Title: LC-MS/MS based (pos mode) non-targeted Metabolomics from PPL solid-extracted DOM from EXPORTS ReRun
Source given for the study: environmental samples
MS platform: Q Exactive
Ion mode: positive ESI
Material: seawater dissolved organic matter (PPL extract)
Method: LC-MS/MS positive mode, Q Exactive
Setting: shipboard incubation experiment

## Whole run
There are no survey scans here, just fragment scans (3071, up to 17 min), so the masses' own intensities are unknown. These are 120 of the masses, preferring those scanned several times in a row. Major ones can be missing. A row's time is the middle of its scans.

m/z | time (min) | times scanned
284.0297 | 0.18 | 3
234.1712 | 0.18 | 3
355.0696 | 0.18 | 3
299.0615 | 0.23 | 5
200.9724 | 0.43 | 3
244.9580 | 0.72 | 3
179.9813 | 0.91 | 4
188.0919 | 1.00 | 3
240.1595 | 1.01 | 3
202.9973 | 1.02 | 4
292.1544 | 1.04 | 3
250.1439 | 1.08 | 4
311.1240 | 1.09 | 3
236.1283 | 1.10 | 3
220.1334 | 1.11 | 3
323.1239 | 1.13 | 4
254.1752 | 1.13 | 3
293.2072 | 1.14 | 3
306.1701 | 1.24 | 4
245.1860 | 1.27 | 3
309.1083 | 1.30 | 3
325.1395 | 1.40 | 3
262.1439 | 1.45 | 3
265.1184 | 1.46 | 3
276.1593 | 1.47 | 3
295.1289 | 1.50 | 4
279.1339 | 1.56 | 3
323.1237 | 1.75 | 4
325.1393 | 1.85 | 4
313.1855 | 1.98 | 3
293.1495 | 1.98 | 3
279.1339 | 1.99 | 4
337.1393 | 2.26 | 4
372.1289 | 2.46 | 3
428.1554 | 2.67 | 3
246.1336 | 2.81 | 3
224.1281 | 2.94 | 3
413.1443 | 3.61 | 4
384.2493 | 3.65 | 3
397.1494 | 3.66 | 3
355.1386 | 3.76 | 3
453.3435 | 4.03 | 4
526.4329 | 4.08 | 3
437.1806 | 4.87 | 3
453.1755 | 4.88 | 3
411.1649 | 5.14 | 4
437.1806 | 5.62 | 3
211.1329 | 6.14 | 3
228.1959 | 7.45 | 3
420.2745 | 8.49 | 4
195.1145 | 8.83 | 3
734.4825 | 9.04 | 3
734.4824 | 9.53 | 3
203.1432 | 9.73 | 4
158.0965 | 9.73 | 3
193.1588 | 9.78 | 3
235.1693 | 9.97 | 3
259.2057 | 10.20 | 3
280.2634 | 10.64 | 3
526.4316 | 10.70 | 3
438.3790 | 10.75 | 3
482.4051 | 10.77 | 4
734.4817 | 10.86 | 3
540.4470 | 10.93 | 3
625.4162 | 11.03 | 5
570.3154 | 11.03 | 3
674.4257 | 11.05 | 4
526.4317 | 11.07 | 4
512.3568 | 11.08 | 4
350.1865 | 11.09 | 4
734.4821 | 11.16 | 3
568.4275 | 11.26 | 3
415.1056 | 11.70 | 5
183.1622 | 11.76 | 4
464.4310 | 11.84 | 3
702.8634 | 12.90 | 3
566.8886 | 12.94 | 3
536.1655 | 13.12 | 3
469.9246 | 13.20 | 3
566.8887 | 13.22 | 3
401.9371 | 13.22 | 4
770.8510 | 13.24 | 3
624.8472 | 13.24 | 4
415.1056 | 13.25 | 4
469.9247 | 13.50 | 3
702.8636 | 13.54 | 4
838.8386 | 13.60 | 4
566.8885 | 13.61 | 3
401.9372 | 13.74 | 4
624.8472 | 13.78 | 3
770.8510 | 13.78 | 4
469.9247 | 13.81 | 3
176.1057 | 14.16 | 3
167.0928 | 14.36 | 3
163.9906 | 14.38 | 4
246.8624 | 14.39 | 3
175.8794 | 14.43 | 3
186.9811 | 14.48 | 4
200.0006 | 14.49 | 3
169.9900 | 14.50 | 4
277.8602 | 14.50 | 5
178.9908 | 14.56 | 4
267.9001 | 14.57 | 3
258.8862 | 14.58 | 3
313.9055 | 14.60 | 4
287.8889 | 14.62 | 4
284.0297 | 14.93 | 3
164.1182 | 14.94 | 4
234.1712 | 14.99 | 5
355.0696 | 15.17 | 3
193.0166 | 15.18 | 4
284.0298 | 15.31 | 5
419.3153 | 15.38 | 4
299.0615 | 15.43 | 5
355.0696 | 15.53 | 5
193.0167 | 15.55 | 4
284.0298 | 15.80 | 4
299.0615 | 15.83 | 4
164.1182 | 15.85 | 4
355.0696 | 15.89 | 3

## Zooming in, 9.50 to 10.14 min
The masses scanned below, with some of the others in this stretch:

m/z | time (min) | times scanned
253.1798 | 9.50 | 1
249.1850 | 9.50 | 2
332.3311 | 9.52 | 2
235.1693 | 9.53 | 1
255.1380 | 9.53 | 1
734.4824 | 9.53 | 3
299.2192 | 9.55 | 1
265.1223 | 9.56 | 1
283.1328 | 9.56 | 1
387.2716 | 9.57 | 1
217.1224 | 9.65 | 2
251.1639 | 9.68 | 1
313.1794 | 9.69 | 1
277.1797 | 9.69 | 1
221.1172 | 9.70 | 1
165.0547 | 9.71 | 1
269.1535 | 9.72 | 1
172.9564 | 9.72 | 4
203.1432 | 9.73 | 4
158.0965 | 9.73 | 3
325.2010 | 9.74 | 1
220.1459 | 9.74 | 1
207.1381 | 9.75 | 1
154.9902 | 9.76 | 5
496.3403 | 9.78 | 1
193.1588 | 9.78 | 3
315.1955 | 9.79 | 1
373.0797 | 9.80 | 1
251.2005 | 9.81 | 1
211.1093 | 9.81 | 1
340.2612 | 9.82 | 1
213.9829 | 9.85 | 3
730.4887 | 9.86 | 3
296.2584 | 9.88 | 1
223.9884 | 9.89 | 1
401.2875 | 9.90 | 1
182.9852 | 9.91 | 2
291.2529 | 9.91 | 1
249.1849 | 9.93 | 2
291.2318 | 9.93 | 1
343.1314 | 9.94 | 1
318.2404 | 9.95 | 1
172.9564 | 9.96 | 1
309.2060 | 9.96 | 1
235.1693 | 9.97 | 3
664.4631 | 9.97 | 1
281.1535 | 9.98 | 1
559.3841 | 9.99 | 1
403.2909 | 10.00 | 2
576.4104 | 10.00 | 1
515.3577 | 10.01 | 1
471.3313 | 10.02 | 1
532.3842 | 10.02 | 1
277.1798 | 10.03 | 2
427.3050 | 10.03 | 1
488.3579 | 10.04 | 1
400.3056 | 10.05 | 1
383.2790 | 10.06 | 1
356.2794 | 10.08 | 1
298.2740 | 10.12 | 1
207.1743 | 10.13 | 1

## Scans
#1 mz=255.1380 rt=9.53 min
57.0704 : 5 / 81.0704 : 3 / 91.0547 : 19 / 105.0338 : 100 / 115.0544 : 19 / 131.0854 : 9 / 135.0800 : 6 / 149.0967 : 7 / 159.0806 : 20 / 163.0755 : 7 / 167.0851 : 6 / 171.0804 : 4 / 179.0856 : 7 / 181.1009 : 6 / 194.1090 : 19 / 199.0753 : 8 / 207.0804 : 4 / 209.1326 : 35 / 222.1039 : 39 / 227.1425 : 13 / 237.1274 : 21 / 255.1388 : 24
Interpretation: Composition C17H19O2+; not identified further.
Peak formulas, by exact mass:
- m/z 57.0704 C4H9+
- m/z 91.0547 C7H7+
- m/z 105.0338 C7H5O+
- m/z 115.0544 C9H7+
- m/z 131.0854 C10H11+
- m/z 135.0800 C9H11O+
- m/z 149.0967 C10H13O+
- m/z 159.0806 C11H11O+ (C6H8O lost)
- m/z 163.0755 C10H11O2+ (C7H8 lost)
- m/z 167.0851 C13H11+ (C4H8O2 lost)
- m/z 179.0856 C14H11+ (C3H8O2 lost)
- m/z 181.1009 C14H13+ (C3H6O2 lost)
- m/z 194.1090 C15H14+•
- m/z 199.0753 C13H11O2+ (C4H8 lost)
- m/z 209.1326 C16H17+ (CH2O2 lost)
- m/z 222.1039 C16H14O+•
- m/z 237.1274 C17H17O+ (H2O lost)
- m/z 255.1388 C17H19O2+ (precursor)

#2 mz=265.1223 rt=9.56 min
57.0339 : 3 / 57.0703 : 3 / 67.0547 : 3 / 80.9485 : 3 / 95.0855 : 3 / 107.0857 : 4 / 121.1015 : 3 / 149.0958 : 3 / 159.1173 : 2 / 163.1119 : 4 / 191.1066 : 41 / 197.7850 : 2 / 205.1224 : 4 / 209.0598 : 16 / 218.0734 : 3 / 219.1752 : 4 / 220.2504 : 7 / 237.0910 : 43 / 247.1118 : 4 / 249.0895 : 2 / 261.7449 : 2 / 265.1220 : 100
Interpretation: Composition C18H17O2+; not identified further.
Peak formulas, by exact mass:
- m/z 57.0339 C3H5O+
- m/z 57.0703 C4H9+
- m/z 67.0547 C5H7+
- m/z 95.0855 C7H11+
- m/z 107.0857 C8H11+
- m/z 149.0958 C10H13O+
- m/z 209.0598 C14H9O2+ (C4H8 lost)
- m/z 237.0910 C16H13O2+ (C2H4 lost)
- m/z 247.1118 C18H15O+ (H2O lost)
- m/z 265.1220 C18H17O2+ (precursor)

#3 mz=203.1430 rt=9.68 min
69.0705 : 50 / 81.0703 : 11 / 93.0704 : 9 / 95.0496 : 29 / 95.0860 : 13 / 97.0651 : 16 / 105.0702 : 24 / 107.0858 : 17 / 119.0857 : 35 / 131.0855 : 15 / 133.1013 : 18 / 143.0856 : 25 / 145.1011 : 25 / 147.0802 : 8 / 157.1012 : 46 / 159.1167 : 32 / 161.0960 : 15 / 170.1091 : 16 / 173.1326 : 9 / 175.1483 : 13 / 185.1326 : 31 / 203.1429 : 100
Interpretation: Composition C14H19O+; not identified further.
Peak formulas, by exact mass:
- m/z 69.0705 C5H9+
- m/z 81.0703 C6H9+
- m/z 93.0704 C7H9+
- m/z 95.0496 C6H7O+
- m/z 95.0860 C7H11+
- m/z 97.0651 C6H9O+
- m/z 105.0702 C8H9+ (C6H10O lost)
- m/z 107.0858 C8H11+ (C6H8O lost)
- m/z 119.0857 C9H11+ (C5H8O lost)
- m/z 131.0855 C10H11+ (C4H8O lost)
- m/z 133.1013 C10H13+ (C4H6O lost)
- m/z 143.0856 C11H11+ (C3H8O lost)
- m/z 145.1011 C11H13+ (C3H6O lost)
- m/z 147.0802 C10H11O+ (C4H8 lost)
- m/z 157.1012 C12H13+ (C2H6O lost)
- m/z 159.1167 C12H15+ (C2H4O lost)
- m/z 161.0960 C11H13O+ (C3H6 lost)
- m/z 170.1091 C13H14+•
- m/z 173.1326 C13H17+ (CH2O lost)
- m/z 175.1483 C13H19+ (CO lost)
- m/z 185.1326 C14H17+ (H2O lost)
- m/z 203.1429 C14H19O+ (precursor)

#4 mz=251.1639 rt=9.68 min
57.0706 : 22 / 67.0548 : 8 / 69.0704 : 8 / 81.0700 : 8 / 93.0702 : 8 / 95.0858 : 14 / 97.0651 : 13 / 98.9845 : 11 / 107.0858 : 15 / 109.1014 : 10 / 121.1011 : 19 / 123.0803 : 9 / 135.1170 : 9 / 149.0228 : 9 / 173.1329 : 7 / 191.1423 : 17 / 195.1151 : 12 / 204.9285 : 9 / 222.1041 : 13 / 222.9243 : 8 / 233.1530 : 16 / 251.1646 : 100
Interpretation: Composition C15H23O3+; not identified further.
Peak formulas, by exact mass:
- m/z 57.0706 C4H9+
- m/z 67.0548 C5H7+
- m/z 69.0704 C5H9+
- m/z 81.0700 C6H9+
- m/z 93.0702 C7H9+
- m/z 95.0858 C7H11+
- m/z 97.0651 C6H9O+
- m/z 107.0858 C8H11+
- m/z 109.1014 C8H13+
- m/z 121.1011 C9H13+
- m/z 123.0803 C8H11O+
- m/z 135.1170 C10H15+
- m/z 173.1329 C13H17+ (C2H6O3 lost)
- m/z 251.1646 C15H23O3+ (precursor)

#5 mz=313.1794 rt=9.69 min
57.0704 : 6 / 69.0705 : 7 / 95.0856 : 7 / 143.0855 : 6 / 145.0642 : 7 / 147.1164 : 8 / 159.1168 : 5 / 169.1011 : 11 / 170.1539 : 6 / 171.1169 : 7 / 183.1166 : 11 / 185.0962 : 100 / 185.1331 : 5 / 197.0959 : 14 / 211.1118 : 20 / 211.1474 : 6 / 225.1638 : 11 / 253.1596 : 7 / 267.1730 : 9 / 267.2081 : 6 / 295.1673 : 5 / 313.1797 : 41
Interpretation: Composition C20H25O3+; not identified further.
Peak formulas, by exact mass:
- m/z 57.0704 C4H9+
- m/z 69.0705 C5H9+
- m/z 95.0856 C7H11+
- m/z 143.0855 C11H11+
- m/z 145.0642 C10H9O+
- m/z 147.1164 C11H15+
- m/z 159.1168 C12H15+
- m/z 169.1011 C13H13+
- m/z 171.1169 C13H15+
- m/z 183.1166 C14H15+
- m/z 185.0962 C13H13O+
- m/z 185.1331 C14H17+
- m/z 197.0959 C14H13O+
- m/z 211.1118 C15H15O+
- m/z 225.1638 C17H21+ (C3H4O3 lost)
- m/z 253.1596 C18H21O+ (C2H4O2 lost)
- m/z 313.1797 C20H25O3+ (precursor)

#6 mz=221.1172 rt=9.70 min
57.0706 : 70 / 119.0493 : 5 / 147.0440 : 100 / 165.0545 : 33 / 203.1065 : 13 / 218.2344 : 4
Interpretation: Likely formula C13H16O3 ([M+H]+, ion C13H17O3+). Likely class: Cinnamic acids and derivatives.
Ranked candidates for C13H16O3 [M+H]+:
- 3-(3-tert-butyl-4-hydroxyphenyl)prop-2-enoic acid, CC(C)(C)c1cc(C=CC(=O)O)ccc1O 47%
- 3-(4-butoxyphenyl)prop-2-enoic acid, CCCCOc1ccc(C=CC(=O)O)cc1 6%
- 3-(5-tert-butyl-2-hydroxyphenyl)prop-2-enoic acid, CC(C)(C)c1ccc(O)c(C=CC(=O)O)c1 5%
- 3-[4-(2-methylpropoxy)phenyl]prop-2-enoic acid, CC(C)COc1ccc(C=CC(=O)O)cc1 4%
- other 38%
Peak formulas, by exact mass:
- m/z 57.0706 C4H9+
- m/z 119.0493 C8H7O+
- m/z 147.0440 C9H7O2+ (C4H10O lost)
- m/z 165.0545 C9H9O3+ (C4H8 lost)
- m/z 203.1065 C13H15O2+ (H2O lost)

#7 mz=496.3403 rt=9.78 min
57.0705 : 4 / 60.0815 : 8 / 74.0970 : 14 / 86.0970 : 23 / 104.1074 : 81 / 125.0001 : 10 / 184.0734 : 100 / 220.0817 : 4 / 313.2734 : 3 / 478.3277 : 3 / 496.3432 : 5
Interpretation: LPC 16:0, C24H50NO7P, [M+H]+; lysophosphatidylcholine by its class-specific fragments.
Peak formulas, by exact mass:
- m/z 60.0815 C3H10N+
- m/z 74.0970 C4H12N+
- m/z 86.0970 C5H12N+
- m/z 104.1074 C5H14NO+
- m/z 125.0001 C2H6O4P+
- m/z 184.0734 C5H15NO4P+
- m/z 496.3432 C24H51NO7P+ (precursor)

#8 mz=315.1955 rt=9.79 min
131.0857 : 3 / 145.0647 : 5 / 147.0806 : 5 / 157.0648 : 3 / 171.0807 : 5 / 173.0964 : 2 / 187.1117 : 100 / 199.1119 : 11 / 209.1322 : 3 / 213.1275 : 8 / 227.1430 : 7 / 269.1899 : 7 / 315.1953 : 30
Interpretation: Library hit: 1,4a-dimethyl-9-oxo-7-propan-2-yl-3,4,10,10a-tetrahydro-2H-phenanthrene-1-carboxylic acid; C20H26O3; [M+H]+; CC(C)c1ccc2c(c1)C(=O)CC1C(C)(C(=O)O)CCCC21C. Class: Lipids and lipid-like molecules > Prenol lipids.
Peak formulas, by exact mass:
- m/z 131.0857 C10H11+
- m/z 145.0647 C10H9O+
- m/z 147.0806 C10H11O+
- m/z 171.0807 C12H11O+
- m/z 173.0964 C12H13O+
- m/z 187.1117 C13H15O+
- m/z 199.1119 C14H15O+
- m/z 209.1322 C16H17+
- m/z 213.1275 C15H17O+
- m/z 227.1430 C16H19O+ (C4H8O2 lost)
- m/z 269.1899 C19H25O+ (CH2O2 lost)
- m/z 315.1953 C20H27O3+ (precursor)

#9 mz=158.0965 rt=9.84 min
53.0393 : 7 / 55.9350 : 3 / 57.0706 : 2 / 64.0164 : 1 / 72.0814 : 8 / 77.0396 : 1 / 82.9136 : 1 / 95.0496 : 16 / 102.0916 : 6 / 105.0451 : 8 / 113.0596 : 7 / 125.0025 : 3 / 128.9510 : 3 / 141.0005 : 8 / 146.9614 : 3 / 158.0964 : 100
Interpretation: Ion formula probably C11H12N+. May be an in-source fragment.

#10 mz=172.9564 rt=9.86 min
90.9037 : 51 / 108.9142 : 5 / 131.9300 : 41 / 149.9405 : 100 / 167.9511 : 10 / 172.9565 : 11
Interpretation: Reads as inorganic or metal-containing ion.

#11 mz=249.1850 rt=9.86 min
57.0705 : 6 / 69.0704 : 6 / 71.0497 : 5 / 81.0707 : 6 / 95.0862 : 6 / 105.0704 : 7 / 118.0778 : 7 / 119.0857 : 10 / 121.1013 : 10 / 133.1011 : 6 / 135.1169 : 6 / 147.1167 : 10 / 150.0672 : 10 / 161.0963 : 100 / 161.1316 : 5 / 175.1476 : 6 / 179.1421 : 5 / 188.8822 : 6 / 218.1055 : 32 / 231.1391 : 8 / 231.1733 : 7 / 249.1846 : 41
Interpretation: Likely formula C16H24O2 ([M+H]+, ion C16H25O2+).
Peak formulas, by exact mass:
- m/z 57.0705 C4H9+
- m/z 69.0704 C5H9+
- m/z 71.0497 C4H7O+
- m/z 81.0707 C6H9+
- m/z 95.0862 C7H11+
- m/z 105.0704 C8H9+
- m/z 119.0857 C9H11+
- m/z 121.1013 C9H13+
- m/z 133.1011 C10H13+
- m/z 135.1169 C10H15+
- m/z 147.1167 C11H15+
- m/z 150.0672 C9H10O2+•
- m/z 161.0963 C11H13O+ (C5H12O lost)
- m/z 249.1846 C16H25O2+ (precursor)

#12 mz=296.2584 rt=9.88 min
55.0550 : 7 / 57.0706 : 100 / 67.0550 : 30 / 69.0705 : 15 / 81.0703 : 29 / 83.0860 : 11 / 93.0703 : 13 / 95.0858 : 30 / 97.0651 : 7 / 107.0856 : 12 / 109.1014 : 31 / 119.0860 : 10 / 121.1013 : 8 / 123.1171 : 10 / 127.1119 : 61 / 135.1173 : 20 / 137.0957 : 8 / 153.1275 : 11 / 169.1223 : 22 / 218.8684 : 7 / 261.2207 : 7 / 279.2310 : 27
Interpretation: Composition C18H34NO2+; not identified further.
Peak formulas, by exact mass:
- m/z 55.0550 C4H7+
- m/z 57.0706 C4H9+
- m/z 67.0550 C5H7+
- m/z 69.0705 C5H9+
- m/z 81.0703 C6H9+
- m/z 83.0860 C6H11+
- m/z 93.0703 C7H9+
- m/z 95.0858 C7H11+
- m/z 97.0651 C6H9O+
- m/z 107.0856 C8H11+
- m/z 109.1014 C8H13+
- m/z 119.0860 C9H11+
- m/z 121.1013 C9H13+
- m/z 123.1171 C9H15+
- m/z 127.1119 C8H15O+
- m/z 135.1173 C10H15+
- m/z 137.0957 C9H13O+
- m/z 153.1275 C10H17O+
- m/z 169.1223 C10H17O2+

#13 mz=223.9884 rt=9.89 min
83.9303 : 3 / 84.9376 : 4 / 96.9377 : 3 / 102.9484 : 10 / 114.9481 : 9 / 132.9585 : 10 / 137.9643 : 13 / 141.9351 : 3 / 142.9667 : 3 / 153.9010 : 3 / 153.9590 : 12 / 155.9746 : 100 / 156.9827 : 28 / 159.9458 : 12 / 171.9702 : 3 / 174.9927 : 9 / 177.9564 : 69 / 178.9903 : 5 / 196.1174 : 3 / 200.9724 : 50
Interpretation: Reads as inorganic or metal-containing ion.

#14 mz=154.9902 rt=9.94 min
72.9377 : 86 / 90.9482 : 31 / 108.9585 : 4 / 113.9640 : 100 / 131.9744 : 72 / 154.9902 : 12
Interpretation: Reads as inorganic or metal-containing ion.

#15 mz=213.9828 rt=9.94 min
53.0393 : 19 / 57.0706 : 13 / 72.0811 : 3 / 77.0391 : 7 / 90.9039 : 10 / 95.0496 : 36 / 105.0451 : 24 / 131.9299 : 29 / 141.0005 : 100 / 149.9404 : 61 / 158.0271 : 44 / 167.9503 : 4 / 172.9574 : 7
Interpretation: Reads as inorganic or metal-containing ion. A better scan would help confirm this.

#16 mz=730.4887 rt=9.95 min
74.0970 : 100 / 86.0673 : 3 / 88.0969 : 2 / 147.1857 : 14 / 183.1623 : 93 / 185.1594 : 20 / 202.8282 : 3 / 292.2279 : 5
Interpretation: Candidate ion formulas, none certain: C42H68NO9+, score 0.52. The first would be C42H67NO9 as [M+H]+. Assuming C42H68NO9+: peaks explained: 292.2279 C18H30NO2+, 74.0970 C4H12N+.

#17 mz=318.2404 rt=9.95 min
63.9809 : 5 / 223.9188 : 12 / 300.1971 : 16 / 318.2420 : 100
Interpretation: Composition C18H33NNaO2+; not identified further. Another ion of the same compound would help confirm this.

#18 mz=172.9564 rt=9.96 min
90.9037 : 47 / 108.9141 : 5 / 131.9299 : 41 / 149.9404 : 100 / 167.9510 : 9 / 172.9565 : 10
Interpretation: Reads as inorganic or metal-containing ion.

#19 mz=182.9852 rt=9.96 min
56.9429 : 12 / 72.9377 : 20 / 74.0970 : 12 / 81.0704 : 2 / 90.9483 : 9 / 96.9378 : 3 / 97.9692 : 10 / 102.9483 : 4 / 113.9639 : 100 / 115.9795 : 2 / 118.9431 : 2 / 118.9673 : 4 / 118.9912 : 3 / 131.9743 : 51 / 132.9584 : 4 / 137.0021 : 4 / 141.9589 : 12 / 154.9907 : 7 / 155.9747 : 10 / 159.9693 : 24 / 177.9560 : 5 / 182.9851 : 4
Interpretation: Reads as inorganic or metal-containing ion.

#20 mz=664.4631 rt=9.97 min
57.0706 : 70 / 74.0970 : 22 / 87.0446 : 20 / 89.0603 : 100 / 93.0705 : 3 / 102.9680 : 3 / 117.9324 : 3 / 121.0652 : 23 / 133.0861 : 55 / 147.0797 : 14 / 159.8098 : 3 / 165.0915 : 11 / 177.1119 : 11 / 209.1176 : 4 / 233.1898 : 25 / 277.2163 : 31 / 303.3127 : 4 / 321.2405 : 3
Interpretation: Composition C34H66NO11+; not identified further.
Peak formulas, by exact mass:
- m/z 57.0706 C4H9+
- m/z 87.0446 C4H7O2+
- m/z 89.0603 C4H9O2+
- m/z 121.0652 C8H9O+
- m/z 133.0861 C6H13O3+
- m/z 165.0915 C10H13O2+
- m/z 177.1119 C8H17O4+
- m/z 209.1176 C12H17O3+
- m/z 233.1898 C16H25O+
- m/z 277.2163 C18H29O2+

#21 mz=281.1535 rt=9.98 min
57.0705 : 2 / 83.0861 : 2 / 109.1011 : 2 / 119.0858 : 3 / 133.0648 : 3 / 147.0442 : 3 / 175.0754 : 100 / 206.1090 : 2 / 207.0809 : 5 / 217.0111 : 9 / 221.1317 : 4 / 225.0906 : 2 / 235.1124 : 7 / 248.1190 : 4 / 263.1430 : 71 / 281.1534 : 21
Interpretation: Likely formula C19H20O2 ([M+H]+, ion C19H21O2+).
Peak formulas, by exact mass:
- m/z 175.0754 C11H11O2+
- m/z 207.0809 C15H11O+ (C4H10O lost)
- m/z 235.1124 C17H15O+ (C2H6O lost)
- m/z 263.1430 C19H19O+ (H2O lost)
- m/z 281.1534 C19H21O2+ (precursor)

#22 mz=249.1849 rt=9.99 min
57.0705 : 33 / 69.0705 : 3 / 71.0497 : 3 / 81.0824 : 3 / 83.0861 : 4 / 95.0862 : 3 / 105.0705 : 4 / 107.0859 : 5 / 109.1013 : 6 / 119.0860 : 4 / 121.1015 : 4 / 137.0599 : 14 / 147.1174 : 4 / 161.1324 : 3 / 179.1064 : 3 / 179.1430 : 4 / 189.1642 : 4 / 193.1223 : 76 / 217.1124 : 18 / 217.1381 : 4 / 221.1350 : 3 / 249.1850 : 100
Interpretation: Likely 3',5'-Bis(tert-butyl)-4'-hydroxyacetophenone, CC(=O)c1cc(C(C)(C)C)c(O)c(C(C)(C)C)c1 (C16H24O2, [M+H]+).
Ranked candidates for C16H24O2 [M+H]+:
- 3',5'-Bis(tert-butyl)-4'-hydroxyacetophenone, CC(=O)c1cc(C(C)(C)C)c(O)c(C(C)(C)C)c1 71%
- 1-(3,5-ditert-butyl-2-hydroxyphenyl)ethanone, CC(=O)c1cc(C(C)(C)C)cc(C(C)(C)C)c1O 3%
- 7-tert-butyl-2,2,8-trimethyl-3,4-dihydrochromen-6-ol, Cc1c2c(cc(O)c1C(C)(C)C)CCC(C)(C)O2 3%
- other 23%
Peak formulas, by exact mass:
- m/z 57.0705 C4H9+ (*C(C)(C)C)
- m/z 71.0497 C4H7O+
- m/z 83.0861 C6H11+
- m/z 95.0862 C7H11+
- m/z 105.0705 C8H9+
- m/z 107.0859 C8H11+
- m/z 109.1013 C8H13+
- m/z 119.0860 C9H11+
- m/z 121.1015 C9H13+
- m/z 137.0599 C8H9O2+
- m/z 147.1174 C11H15+
- m/z 161.1324 C12H17+ (C4H8O2 lost)
- m/z 179.1430 C12H19O+ (C4H6O lost)
- m/z 189.1642 C14H21+ (C2H4O2 lost)
- m/z 193.1223 C12H17O2+ (*c1cc(C(C)=O)cc(C(C)(C)C)c1O)
- m/z 249.1850 C16H25O2+ (precursor)

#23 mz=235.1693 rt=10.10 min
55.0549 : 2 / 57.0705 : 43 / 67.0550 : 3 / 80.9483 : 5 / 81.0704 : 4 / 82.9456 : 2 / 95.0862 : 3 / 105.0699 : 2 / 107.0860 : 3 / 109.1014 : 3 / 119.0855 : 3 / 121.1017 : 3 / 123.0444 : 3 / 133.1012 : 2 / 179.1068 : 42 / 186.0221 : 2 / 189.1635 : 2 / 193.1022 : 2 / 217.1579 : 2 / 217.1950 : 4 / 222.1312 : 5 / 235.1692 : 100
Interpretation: Likely 3,5-Ditert-butyl-4-hydroxybenzaldehyde, CC(C)(C)c1cc(C=O)cc(C(C)(C)C)c1O (C15H22O2, [M+H]+).
Ranked candidates for C15H22O2 [M+H]+:
- 3,5-Ditert-butyl-4-hydroxybenzaldehyde, CC(C)(C)c1cc(C=O)cc(C(C)(C)C)c1O 84%
- 3,5-Di-tert-butylsalicylaldehyde, CC(C)(C)c1cc(C=O)c(O)c(C(C)(C)C)c1 6%
- other 10%
Peak formulas, by exact mass:
- m/z 55.0549 C4H7+
- m/z 57.0705 C4H9+ (*C(C)(C)C)
- m/z 67.0550 C5H7+
- m/z 81.0704 C6H9+
- m/z 95.0862 C7H11+
- m/z 105.0699 C8H9+
- m/z 107.0860 C8H11+
- m/z 109.1014 C8H13+
- m/z 119.0855 C9H11+
- m/z 121.1017 C9H13+
- m/z 123.0444 C7H7O2+
- m/z 133.1012 C10H13+
- m/z 179.1068 C11H15O2+ (*c1cc(C=O)cc(C(C)(C)C)c1O)
- m/z 189.1635 C14H21+ (CH2O2 lost)
- m/z 235.1692 C15H23O2+ (precursor)

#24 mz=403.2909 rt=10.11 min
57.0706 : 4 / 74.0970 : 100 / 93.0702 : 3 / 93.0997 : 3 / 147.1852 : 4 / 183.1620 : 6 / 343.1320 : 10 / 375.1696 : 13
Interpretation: Candidate ion formulas, none certain: C19H39N4O5+, score 0.12. Low-mass fragments fit 74.0970 C4H12N+.

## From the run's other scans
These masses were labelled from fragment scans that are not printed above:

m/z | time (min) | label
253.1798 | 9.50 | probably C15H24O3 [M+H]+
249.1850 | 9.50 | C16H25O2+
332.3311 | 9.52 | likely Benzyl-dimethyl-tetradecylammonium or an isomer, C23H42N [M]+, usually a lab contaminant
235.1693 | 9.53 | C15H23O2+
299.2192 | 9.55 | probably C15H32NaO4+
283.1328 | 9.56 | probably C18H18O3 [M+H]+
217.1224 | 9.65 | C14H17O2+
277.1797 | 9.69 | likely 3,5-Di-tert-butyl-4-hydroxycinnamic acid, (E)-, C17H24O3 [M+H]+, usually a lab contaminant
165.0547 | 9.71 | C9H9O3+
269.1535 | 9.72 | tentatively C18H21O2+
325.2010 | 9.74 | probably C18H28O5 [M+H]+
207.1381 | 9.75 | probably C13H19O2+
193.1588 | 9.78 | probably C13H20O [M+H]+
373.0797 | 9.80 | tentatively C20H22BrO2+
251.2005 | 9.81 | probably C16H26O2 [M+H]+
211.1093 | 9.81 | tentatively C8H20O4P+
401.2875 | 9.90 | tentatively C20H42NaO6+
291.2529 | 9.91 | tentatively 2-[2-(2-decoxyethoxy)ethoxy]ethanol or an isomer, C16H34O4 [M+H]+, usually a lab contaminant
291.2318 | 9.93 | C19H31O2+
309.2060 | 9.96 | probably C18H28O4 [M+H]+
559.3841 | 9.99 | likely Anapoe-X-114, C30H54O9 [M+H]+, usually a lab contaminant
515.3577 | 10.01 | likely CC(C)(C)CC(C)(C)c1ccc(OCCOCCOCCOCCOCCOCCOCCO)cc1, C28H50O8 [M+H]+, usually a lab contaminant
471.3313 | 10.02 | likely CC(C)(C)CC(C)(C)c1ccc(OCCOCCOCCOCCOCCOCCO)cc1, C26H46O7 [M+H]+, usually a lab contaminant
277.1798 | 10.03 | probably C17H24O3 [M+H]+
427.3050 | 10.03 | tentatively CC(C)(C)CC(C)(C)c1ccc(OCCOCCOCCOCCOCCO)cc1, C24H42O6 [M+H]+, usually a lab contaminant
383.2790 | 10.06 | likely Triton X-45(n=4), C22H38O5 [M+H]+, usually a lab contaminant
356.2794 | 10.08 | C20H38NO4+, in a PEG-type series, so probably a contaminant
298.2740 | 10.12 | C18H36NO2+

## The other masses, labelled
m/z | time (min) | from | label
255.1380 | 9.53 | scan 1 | C17H19O2+
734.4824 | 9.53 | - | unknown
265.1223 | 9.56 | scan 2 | C18H17O2+
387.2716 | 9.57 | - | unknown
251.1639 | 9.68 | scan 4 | C15H23O3+
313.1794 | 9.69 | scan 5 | C20H25O3+
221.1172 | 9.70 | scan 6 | probably C13H16O3 [M+H]+
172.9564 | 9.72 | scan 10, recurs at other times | probably an inorganic or metal-containing ion (perhaps background, or a peak's tail)
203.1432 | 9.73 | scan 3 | C14H19O+
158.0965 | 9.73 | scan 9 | tentatively C11H12N+
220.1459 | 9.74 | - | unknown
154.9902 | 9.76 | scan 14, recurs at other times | probably an inorganic or metal-containing ion (perhaps background, or a peak's tail)
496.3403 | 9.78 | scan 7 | LPC 16:0, C24H50NO7P [M+H]+
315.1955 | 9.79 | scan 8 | putatively 1,4a-dimethyl-9-oxo-7-propan-2-yl-3,4,10,10a-tetrahydro-2H-phenanthrene-1-carboxylic acid, C20H26O3 [M+H]+
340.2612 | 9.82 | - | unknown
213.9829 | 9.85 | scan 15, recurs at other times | probably an inorganic or metal-containing ion (perhaps background, or a peak's tail)
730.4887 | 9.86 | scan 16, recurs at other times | unknown (perhaps background, or a peak's tail)
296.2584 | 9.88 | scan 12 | C18H34NO2+
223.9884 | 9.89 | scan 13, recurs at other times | probably an inorganic or metal-containing ion (perhaps background, or a peak's tail)
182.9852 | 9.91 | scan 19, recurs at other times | probably an inorganic or metal-containing ion (perhaps background, or a peak's tail)
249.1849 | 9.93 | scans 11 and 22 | likely 3',5'-Bis(tert-butyl)-4'-hydroxyacetophenone, C16H24O2 [M+H]+, usually a lab contaminant
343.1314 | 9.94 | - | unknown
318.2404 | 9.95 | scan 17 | probably C18H33NNaO2+
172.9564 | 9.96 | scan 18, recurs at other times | probably an inorganic or metal-containing ion (perhaps background, or a peak's tail)
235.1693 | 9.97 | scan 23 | likely 3,5-Ditert-butyl-4-hydroxybenzaldehyde, C15H22O2 [M+H]+, usually a lab contaminant
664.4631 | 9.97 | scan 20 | C34H66NO11+
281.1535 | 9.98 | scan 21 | probably C19H20O2 [M+H]+
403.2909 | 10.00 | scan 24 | unknown
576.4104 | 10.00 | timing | probably [M+NH4]+ of the molecule that gives 559.3841 (likely Anapoe-X-114), usually a lab contaminant
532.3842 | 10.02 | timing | probably [M+NH4]+ of the molecule that gives 515.3577 (C28H50O8), usually a lab contaminant
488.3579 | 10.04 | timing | probably [M+NH4]+ of the molecule that gives 471.3313 (C26H46O7), usually a lab contaminant
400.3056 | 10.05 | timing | probably [M+NH4]+ of the molecule that gives 383.2790 (likely Triton X-45(n=4)), usually a lab contaminant
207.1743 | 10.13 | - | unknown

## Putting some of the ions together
- At 9.99 min, 2 masses probably come from one molecule, likely Anapoe-X-114 (C30H54O9), usually a lab contaminant: 559.3841 [M+H]+ and 576.4104 [M+NH4]+.
- At 10.01 min, 2 masses probably come from one molecule, likely CC(C)(C)CC(C)(C)c1ccc(OCCOCCOCCOCCOCCOCCOCCO)cc1 (C28H50O8), usually a lab contaminant: 515.3577 [M+H]+ and 532.3842 [M+NH4]+.
- At 10.02 min, 2 masses probably come from one molecule, likely CC(C)(C)CC(C)(C)c1ccc(OCCOCCOCCOCCOCCOCCO)cc1 (C26H46O7), usually a lab contaminant: 471.3313 [M+H]+ and 488.3579 [M+NH4]+.
- At 10.06 min, 2 masses probably come from one molecule, likely Triton X-45(n=4) (C22H38O5), usually a lab contaminant: 383.2790 [M+H]+ and 400.3056 [M+NH4]+.